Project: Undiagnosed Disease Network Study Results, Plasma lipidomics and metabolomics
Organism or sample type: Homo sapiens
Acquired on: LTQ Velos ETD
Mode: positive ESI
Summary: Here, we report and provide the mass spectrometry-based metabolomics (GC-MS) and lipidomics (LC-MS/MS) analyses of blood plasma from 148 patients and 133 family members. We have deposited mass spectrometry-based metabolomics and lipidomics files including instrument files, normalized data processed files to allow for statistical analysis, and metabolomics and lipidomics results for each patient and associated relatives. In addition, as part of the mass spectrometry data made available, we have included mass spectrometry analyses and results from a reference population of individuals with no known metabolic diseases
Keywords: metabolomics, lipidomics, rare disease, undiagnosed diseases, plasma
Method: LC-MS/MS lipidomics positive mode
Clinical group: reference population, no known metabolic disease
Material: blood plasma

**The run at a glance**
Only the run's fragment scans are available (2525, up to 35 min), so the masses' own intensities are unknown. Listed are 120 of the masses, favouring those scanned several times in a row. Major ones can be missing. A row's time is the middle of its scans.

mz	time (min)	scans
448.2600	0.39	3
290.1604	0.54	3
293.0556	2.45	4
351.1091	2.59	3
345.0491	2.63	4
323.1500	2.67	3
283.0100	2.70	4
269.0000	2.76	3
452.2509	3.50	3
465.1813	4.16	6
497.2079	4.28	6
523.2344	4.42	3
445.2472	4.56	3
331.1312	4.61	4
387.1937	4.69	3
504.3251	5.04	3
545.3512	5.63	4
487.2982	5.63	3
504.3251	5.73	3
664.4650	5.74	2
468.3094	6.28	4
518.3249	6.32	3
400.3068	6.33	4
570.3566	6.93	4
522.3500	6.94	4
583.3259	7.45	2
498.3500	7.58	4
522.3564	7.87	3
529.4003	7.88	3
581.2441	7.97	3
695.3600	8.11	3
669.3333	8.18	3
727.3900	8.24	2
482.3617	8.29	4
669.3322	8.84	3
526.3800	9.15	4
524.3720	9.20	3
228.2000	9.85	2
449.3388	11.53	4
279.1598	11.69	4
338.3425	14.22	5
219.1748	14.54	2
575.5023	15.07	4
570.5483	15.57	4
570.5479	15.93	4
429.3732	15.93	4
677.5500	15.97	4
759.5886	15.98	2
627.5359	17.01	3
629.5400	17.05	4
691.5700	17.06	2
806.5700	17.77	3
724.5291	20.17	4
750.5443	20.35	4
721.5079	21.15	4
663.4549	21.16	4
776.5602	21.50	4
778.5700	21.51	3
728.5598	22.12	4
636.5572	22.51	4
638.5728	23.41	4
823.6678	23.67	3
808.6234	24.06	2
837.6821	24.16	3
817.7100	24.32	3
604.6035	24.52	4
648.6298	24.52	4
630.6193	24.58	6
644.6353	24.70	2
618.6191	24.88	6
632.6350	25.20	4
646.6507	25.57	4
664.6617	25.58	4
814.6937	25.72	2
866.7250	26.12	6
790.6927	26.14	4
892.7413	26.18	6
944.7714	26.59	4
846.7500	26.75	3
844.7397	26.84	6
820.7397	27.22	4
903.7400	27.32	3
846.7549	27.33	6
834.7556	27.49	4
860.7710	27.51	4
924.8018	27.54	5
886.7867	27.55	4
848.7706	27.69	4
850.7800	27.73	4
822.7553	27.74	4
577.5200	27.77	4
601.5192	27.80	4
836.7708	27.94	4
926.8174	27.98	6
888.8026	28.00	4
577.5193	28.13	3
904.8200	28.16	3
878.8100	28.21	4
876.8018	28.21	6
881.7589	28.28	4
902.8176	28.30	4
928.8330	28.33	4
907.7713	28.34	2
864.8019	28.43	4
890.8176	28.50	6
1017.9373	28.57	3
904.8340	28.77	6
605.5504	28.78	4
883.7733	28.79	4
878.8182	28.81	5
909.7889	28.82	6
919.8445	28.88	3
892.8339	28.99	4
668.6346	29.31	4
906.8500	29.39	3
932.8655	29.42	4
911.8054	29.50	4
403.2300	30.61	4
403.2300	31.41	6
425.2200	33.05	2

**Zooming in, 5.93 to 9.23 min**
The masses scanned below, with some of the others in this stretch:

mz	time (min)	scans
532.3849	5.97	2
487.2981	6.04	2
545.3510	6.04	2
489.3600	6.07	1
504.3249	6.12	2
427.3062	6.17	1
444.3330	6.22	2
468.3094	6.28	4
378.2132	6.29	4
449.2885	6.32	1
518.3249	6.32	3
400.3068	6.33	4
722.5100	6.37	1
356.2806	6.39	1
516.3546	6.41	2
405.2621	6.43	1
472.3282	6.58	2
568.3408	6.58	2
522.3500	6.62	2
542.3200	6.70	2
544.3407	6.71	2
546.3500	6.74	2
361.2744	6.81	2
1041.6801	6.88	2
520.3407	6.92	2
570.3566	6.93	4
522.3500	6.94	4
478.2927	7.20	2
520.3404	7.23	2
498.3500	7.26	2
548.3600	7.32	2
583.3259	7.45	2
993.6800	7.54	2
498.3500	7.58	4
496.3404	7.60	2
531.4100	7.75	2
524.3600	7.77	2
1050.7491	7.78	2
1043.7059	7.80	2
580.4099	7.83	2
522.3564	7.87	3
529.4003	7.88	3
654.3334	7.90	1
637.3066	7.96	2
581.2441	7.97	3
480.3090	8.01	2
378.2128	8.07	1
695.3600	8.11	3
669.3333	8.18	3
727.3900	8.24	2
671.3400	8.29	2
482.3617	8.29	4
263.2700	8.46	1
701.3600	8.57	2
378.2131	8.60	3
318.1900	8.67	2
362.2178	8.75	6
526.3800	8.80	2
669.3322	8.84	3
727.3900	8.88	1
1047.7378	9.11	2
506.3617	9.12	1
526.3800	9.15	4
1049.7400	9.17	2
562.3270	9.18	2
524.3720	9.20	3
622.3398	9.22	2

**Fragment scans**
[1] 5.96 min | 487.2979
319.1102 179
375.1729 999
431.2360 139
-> Tentatively CC(C)(C)c1cc2c(c(C(C)(C)C)c1)OP(=O)(O)Oc1c(cc(C(C)(C)C)cc1C(C)(C)C)C2 (C29H43O4P, [M+H]+). (p = 0.54). Likely class: Organic phosphoric acids and derivatives.
Peak assignments: 319.1102: C17H20O4P+; 375.1729: C21H28O4P+; 431.2360: C25H36O4P+ (C4H8 lost)
Chance of each structure for C29H43O4P [M+H]+: CC(C)(C)c1cc2c(c(C(C)(C)C)c1)OP(=O)(O)Oc1c(cc(C(C)(C)C)cc1C(C)(C)C)C2 (54%); CC(C)(C)c1ccc2c(C(C)(C)C)c1Cc1c(C(C)(C)C)ccc(c1C(C)(C)C)OP(=O)(O)O2 (4%); COP1(=O)Oc2c(cc(C(C)(C)C)cc2C(C)(C)C)-c2cc(C(C)(C)C)cc(C(C)(C)C)c2O1 (4%); CC(C)(C)c1cc2c(c(C(C)(C)C)c1)Cc1c(cc(C(C)(C)C)cc1C(C)(C)C)OP(=O)(O)O2 (4%); something else (34%)

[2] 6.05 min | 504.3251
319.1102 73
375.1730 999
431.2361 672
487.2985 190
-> Comes out with scan 1, and together they fit one molecule, C29H43O4P, as [M+H]+ there and [M+NH4]+ here. The ion is then C29H47NO4P+.
Peak assignments: 319.1102: C17H20O4P+; 375.1730: C21H28O4P+; 431.2361: C25H36O4P+ (C4H11N lost); 487.2985: C29H44O4P+ (NH3 lost)
Chance of each structure for C29H43O4P [M+NH4]+: CC(C)(C)c1cc2c(c(C(C)(C)C)c1)OP(=O)(O)Oc1c(cc(C(C)(C)C)cc1C(C)(C)C)C2 (47%); something else (53%)

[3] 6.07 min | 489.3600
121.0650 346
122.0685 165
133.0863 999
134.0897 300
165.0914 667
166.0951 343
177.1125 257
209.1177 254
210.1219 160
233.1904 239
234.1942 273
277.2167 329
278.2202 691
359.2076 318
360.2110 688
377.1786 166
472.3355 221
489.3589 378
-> The ion is C26H50NO7+. The selected precursor is its M+1 isotope peak.

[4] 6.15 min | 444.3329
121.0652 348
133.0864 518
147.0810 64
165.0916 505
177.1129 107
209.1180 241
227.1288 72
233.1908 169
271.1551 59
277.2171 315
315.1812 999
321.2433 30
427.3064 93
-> Likely CC(C)(C)CC(C)(C)c1ccc(OCCOCCOCCOCCOCCO)cc1 (C24H42O6, [M+NH4]+). (p = 0.71). Likely class: Benzene and substituted derivatives.
Peak assignments: 121.0652: C8H9O+; 147.0810: C10H11O+; 165.0916: C10H13O2+; 209.1180: C12H17O3+; 227.1288: C12H19O4+; 233.1908: C16H25O+; 271.1551: C14H23O5+; 315.1812: C16H27O6+; 427.3064: C24H43O6+ (NH3 lost)
Chance of each structure for C24H42O6 [M+NH4]+: CC(C)(C)CC(C)(C)c1ccc(OCCOCCOCCOCCOCCO)cc1 (71%); CCCCCC(C)(C)c1ccc(OCCOCCOCCOCCOCCO)cc1 (4%); something else (25%)

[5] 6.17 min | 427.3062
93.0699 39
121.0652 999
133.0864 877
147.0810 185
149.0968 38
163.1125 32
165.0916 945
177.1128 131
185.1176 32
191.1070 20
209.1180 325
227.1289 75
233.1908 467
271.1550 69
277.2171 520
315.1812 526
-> Elutes with scan 4, and the two masses fit one molecule, C24H42O6, as [M+NH4]+ there and [M+H]+ here. Tentatively CC(C)(C)CC(C)(C)c1ccc(OCCOCCOCCOCCOCCO)cc1 (C24H42O6, [M+H]+). (p = 0.69). Likely class: Benzene and substituted derivatives.
Peak assignments: 121.0652: C8H9O+; 147.0810: C10H11O+; 165.0916: C10H13O2+; 209.1180: C12H17O3+; 227.1289: C12H19O4+; 233.1908: C16H25O+; 271.1550: C14H23O5+; 277.2171: C18H29O2+; 315.1812: C16H27O6+
Chance of each structure for C24H42O6 [M+H]+: CC(C)(C)CC(C)(C)c1ccc(OCCOCCOCCOCCOCCO)cc1 (69%); CCCCCC(C)(C)c1ccc(OCCOCCOCCOCCOCCO)cc1 (4%); something else (27%)

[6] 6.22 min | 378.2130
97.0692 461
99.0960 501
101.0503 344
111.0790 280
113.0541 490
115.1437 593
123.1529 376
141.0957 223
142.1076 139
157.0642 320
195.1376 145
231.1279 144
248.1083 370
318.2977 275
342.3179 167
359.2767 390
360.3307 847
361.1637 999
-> No formula scored well. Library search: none.

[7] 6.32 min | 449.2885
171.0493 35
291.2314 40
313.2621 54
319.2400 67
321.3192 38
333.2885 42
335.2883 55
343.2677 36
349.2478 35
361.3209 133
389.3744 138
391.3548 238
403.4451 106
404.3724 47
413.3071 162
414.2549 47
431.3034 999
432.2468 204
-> The ion is C24H42NaO6+. This ion alone may not settle the call.

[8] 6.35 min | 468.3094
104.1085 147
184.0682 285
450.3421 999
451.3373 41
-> The ion is C22H47NO7P+. Much of the strong signal is not assigned to this ion.

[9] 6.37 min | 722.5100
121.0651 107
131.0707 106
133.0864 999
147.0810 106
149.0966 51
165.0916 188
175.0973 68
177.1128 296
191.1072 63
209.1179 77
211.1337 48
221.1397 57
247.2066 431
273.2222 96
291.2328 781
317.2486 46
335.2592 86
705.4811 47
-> [M+NH4]+ of C37H68O12; a weak lead is CCCCCCCCCc1ccc(OCCOCCOCCOCCOCCOCCOCCOCCOCCOCCOCCO)cc1 or something close to it. (p = 0.53). Likely class: Phenol ethers.
Peak assignments: 121.0651: C8H9O+; 131.0707: C6H11O3+; 133.0864: C6H13O3+; 147.0810: C10H11O+; 149.0966: C10H13O+; 165.0916: C10H13O2+; 175.0973: C8H15O4+; 177.1128: C8H17O4+; 191.1072: C12H15O2+; 209.1179: C12H17O3+; 211.1337: C12H19O3+; 221.1397: C10H21O5+; 247.2066: C17H27O+; 273.2222: C19H29O+; 291.2328: C19H31O2+; 317.2486: C21H33O2+; 335.2592: C21H35O3+; 705.4811: C37H69O12+ (NH3 lost)
Chance of each structure for C37H68O12 [M+NH4]+: CCCCCCCCCc1ccc(OCCOCCOCCOCCOCCOCCOCCOCCOCCOCCOCCO)cc1 (39%); CCCCCCC(C)(C)c1ccc(OCCOCCOCCOCCOCCOCCOCCOCCOCCOCCOCCO)cc1 (5%); CCC(C)CCC(CC)c1ccc(OCCOCCOCCOCCOCCOCCOCCOCCOCCOCCOCCO)cc1 (5%); CCCCCC(C)(CC)c1ccc(OCCOCCOCCOCCOCCOCCOCCOCCOCCOCCOCCO)cc1 (4%); something else (47%)

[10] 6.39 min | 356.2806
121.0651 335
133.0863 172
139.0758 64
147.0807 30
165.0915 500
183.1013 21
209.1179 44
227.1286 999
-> Tentatively CC(C)(C)CC(C)(C)c1ccc(OCCOCCOCCO)cc1 (C20H34O4, [M+NH4]+). (p = 0.65). Likely class: Benzene and substituted derivatives.
Peak assignments: 121.0651: C8H9O+; 139.0758: C8H11O2+; 165.0915: C10H13O2+; 227.1286: C12H19O4+
Chance of each structure for C20H34O4 [M+NH4]+: CC(C)(C)CC(C)(C)c1ccc(OCCOCCOCCO)cc1 (65%); CCCCCC(C)(C)c1ccc(OCCOCCOCCO)cc1 (6%); something else (29%)

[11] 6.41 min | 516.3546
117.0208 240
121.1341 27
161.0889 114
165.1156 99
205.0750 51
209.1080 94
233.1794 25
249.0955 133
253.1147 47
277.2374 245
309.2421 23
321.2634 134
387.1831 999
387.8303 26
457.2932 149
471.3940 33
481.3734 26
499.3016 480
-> Best ion formula, uncertain: C27H50NO8+. This scan alone may not settle the call. Much of the strong signal is not assigned to this ion.

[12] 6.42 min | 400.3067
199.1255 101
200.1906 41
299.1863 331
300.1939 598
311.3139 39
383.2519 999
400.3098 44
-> Best ion formula, uncertain: C22H42NO5+. This scan alone may not settle the call. Much of the strong signal is not assigned to this ion.

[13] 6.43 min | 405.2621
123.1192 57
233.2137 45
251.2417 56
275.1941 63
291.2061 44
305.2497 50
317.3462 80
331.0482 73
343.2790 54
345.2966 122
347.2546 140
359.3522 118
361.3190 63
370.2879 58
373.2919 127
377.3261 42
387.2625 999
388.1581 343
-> Best ion formula, uncertain: C22H38NaO5+. This ion alone may not settle the call.

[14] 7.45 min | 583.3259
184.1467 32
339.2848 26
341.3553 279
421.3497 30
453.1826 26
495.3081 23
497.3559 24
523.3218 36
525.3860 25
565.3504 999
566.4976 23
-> Best ion formula, uncertain: C32H48NaO8+. This scan alone may not settle the call. Much of the strong signal is not assigned to this ion.

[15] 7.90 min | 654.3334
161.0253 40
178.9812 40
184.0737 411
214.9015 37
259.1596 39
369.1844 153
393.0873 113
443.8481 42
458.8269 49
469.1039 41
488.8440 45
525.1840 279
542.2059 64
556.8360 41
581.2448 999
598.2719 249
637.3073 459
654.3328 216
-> Best ion formula, uncertain: C33H54NO8P2+. (p = 0.62).
Peak assignments: 184.0737: C5H15NO4P+; 369.1844: C19H30O5P+; 393.0873: C15H23O8P2+; 542.2059: C25H38NO8P2+; 581.2448: C29H43O8P2+ (C4H11N lost); 598.2719: C29H46NO8P2+ (C4H8 lost); 637.3073: C33H51O8P2+ (NH3 lost); 654.3328: C33H54NO8P2+ precursor

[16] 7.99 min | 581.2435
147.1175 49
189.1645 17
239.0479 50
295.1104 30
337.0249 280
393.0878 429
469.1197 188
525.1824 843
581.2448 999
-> Precursor loses C4H8 to 525.1824. By mass alone: 147.1175 C11H15+. Tentative formulas, best first: C29H43O8P2+ 0.18. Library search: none.

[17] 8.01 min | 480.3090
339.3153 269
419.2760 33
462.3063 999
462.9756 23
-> The ion is C23H47NO7P+. This scan alone may not settle the call. Much of the strong signal is not assigned to this ion.

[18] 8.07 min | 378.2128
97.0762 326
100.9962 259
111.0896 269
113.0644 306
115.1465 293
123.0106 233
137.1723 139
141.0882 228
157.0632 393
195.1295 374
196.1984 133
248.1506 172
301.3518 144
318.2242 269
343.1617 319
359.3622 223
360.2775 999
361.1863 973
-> Precursor loses NH3 to 361.1863. By mass alone: 97.0762 C5H9N2+. No formula scored well. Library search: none.

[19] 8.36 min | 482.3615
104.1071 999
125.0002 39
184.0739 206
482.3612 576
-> Probably LPC O-16:0, C24H52NO6P, as [M+H]+. (p = 0.84).
Peak assignments: 104.1071: C5H14NO+; 184.0739: C5H15NO4P+; 482.3612: C24H53NO6P+ precursor

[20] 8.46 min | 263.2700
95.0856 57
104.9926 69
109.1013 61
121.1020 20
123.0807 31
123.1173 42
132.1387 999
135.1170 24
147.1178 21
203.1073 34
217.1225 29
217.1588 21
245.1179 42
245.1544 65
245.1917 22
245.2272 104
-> Best ion formula, uncertain: C14H35N2O2+. (p = 0.74).
Peak assignments: 95.0856: C7H11+; 109.1013: C8H13+; 123.1173: C9H15+; 132.1387: C7H18NO+

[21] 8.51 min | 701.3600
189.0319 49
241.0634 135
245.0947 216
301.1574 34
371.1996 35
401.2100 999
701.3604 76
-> Best ion formula, uncertain: C35H59O10P2+. (p = 0.75).
Peak assignments: 189.0319: C7H10O4P+; 241.0634: C11H14O4P+; 245.0947: C11H18O4P+; 401.2100: C20H34O6P+; 701.3604: C35H59O10P2+ precursor

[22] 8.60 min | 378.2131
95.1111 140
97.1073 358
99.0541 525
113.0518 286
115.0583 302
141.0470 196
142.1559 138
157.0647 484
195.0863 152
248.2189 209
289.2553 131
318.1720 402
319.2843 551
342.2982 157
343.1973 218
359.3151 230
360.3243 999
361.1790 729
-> Best ion formula, uncertain: C17H32NO8+. This scan alone may not settle the call.

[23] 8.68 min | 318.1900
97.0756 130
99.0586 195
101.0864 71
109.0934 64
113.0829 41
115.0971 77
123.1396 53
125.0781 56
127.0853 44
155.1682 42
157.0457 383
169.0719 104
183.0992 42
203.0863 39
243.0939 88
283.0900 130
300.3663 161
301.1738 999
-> The ion is C15H28NO6+. This scan alone may not settle the call. Much of the strong signal is not assigned to this ion.

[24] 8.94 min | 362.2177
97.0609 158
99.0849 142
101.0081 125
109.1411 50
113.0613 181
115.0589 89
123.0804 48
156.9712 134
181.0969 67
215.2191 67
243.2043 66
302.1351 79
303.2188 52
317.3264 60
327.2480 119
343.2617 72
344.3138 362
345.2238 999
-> The ion is C17H32NO7+. This scan alone may not settle the call.

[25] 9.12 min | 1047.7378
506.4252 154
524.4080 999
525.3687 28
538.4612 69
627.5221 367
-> The ion is C52H109N2O14P2+. This scan alone may not settle the call. Much of the strong signal is not assigned to this ion.

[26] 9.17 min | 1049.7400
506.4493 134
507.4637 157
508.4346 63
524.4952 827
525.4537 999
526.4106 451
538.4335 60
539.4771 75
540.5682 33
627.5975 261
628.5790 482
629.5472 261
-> Best ion formula, uncertain: C52H109N2O14P2+. The selected precursor is its M+2 isotope peak.

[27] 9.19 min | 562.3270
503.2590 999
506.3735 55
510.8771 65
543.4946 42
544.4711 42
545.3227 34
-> The ion is C26H54KNO7P+. This scan alone may not settle the call. Much of the strong signal is not assigned to this ion.

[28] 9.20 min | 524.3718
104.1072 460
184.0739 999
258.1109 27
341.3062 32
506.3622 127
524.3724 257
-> Fragments are those of a lysophosphatidylcholine. Mass fits LPC 18:0, C26H54NO7P, as [M+H]+.
Peak assignments: 104.1072: C5H14NO+; 184.0739: C5H15NO4P+; 506.3622: C26H53NO6P+ (H2O lost); 524.3724: C26H55NO7P+ precursor

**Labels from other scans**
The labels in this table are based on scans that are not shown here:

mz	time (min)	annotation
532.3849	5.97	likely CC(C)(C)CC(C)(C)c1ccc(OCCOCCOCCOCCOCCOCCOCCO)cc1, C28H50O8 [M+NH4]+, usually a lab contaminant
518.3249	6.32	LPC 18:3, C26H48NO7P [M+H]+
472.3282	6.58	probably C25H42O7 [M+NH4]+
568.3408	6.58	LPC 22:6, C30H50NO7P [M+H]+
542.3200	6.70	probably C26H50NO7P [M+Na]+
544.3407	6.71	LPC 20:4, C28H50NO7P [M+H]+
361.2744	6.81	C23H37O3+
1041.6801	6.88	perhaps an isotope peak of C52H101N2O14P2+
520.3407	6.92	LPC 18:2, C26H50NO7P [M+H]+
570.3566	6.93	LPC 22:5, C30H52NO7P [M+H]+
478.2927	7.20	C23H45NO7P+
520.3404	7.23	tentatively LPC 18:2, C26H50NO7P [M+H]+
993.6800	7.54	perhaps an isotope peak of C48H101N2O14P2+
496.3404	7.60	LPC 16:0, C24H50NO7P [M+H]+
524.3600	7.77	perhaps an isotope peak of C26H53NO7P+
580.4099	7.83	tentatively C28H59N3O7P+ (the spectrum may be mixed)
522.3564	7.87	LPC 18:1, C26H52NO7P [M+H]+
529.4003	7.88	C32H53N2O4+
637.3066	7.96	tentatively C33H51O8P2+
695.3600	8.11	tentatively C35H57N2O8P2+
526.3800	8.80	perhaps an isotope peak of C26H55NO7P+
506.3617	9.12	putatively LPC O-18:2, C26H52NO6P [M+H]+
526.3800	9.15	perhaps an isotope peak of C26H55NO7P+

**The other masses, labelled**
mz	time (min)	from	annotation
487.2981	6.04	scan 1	tentatively CC(C)(C)c1cc2c(c(C(C)(C)C)c1)OP(=O)(O)Oc1c(cc(C(C)(C)C)cc1C(C)(C)C)C2, C29H43O4P [M+H]+, usually a lab contaminant
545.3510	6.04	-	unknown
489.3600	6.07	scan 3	perhaps an isotope peak of C26H50NO7+
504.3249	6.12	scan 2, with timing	probably [M+NH4]+ of the molecule that gives 487.2981 (C29H43O4P), usually a lab contaminant
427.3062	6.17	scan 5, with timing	probably [M+H]+ of the molecule that gives 444.3330 (likely CC(C)(C)CC(C)(C)c1ccc(OCCOCCOCCOCCOCCO)cc1), usually a lab contaminant
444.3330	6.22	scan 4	likely CC(C)(C)CC(C)(C)c1ccc(OCCOCCOCCOCCOCCO)cc1, C24H42O6 [M+NH4]+, usually a lab contaminant
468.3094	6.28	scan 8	probably C22H47NO7P+ (the spectrum may be mixed)
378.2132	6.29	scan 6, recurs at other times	unknown (perhaps background, or a peak's tail)
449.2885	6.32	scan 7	probably C24H42NaO6+
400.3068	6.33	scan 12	tentatively C22H42NO5+ (the spectrum may be mixed)
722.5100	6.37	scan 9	tentatively CCCCCCCCCc1ccc(OCCOCCOCCOCCOCCOCCOCCOCCOCCOCCOCCO)cc1 or an isomer, C37H68O12 [M+NH4]+, usually a lab contaminant
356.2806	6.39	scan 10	tentatively CC(C)(C)CC(C)(C)c1ccc(OCCOCCOCCO)cc1, C20H34O4 [M+NH4]+, usually a lab contaminant
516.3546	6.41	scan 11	tentatively C27H50NO8+ (the spectrum may be mixed)
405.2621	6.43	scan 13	tentatively C22H38NaO5+
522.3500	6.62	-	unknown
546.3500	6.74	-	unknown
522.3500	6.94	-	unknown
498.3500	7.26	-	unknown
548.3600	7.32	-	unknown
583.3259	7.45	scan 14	tentatively C32H48NaO8+ (the spectrum may be mixed)
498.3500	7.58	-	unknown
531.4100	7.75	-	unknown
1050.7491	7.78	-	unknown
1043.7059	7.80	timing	probably [2M+H]+ of the molecule that gives 522.3564 (LPC 18:1)
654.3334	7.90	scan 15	tentatively C33H54NO8P2+
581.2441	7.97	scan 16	unknown
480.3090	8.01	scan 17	probably C23H47NO7P+ (the spectrum may be mixed)
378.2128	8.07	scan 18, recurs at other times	unknown (perhaps background, or a peak's tail)
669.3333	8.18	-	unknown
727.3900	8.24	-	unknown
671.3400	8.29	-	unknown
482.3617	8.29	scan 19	likely LPC O-16:0, C24H52NO6P [M+H]+
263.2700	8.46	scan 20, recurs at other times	tentatively C14H35N2O2+ (perhaps background, or a peak's tail)
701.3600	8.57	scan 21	tentatively C35H59O10P2+
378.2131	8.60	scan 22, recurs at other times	tentatively C17H32NO8+ (perhaps background, or a peak's tail)
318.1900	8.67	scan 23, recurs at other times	probably C15H28NO6+ (the spectrum may be mixed) (perhaps background, or a peak's tail)
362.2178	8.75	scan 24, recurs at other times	probably C17H32NO7+ (perhaps background, or a peak's tail)
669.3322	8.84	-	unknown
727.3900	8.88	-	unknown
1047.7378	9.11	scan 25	probably C52H109N2O14P2+ (the spectrum may be mixed)
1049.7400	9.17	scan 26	perhaps an isotope peak of C52H109N2O14P2+
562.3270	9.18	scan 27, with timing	probably [M+K]+ of the molecule that gives 524.3720 (LPC 18:0)
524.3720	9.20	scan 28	LPC 18:0, C26H54NO7P [M+H]+
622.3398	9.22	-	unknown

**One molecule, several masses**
- At 6.04 min, 2 masses probably come from one molecule, tentatively CC(C)(C)c1cc2c(c(C(C)(C)C)c1)OP(=O)(O)Oc1c(cc(C(C)(C)C)cc1C(C)(C)C)C2 (C29H43O4P), usually a lab contaminant: 487.2981 [M+H]+ and 504.3249 [M+NH4]+.
- At 6.22 min, 2 masses probably come from one molecule, likely CC(C)(C)CC(C)(C)c1ccc(OCCOCCOCCOCCOCCO)cc1 (C24H42O6), usually a lab contaminant: 444.3330 [M+NH4]+ and 427.3062 [M+H]+.
- At 7.87 min, 2 masses probably come from one molecule, LPC 18:1 (C26H52NO7P): 522.3564 [M+H]+ and 1043.7059 [2M+H]+.
- At 9.20 min, 2 masses probably come from one molecule, LPC 18:0 (C26H54NO7P): 524.3720 [M+H]+ and 562.3270 [M+K]+.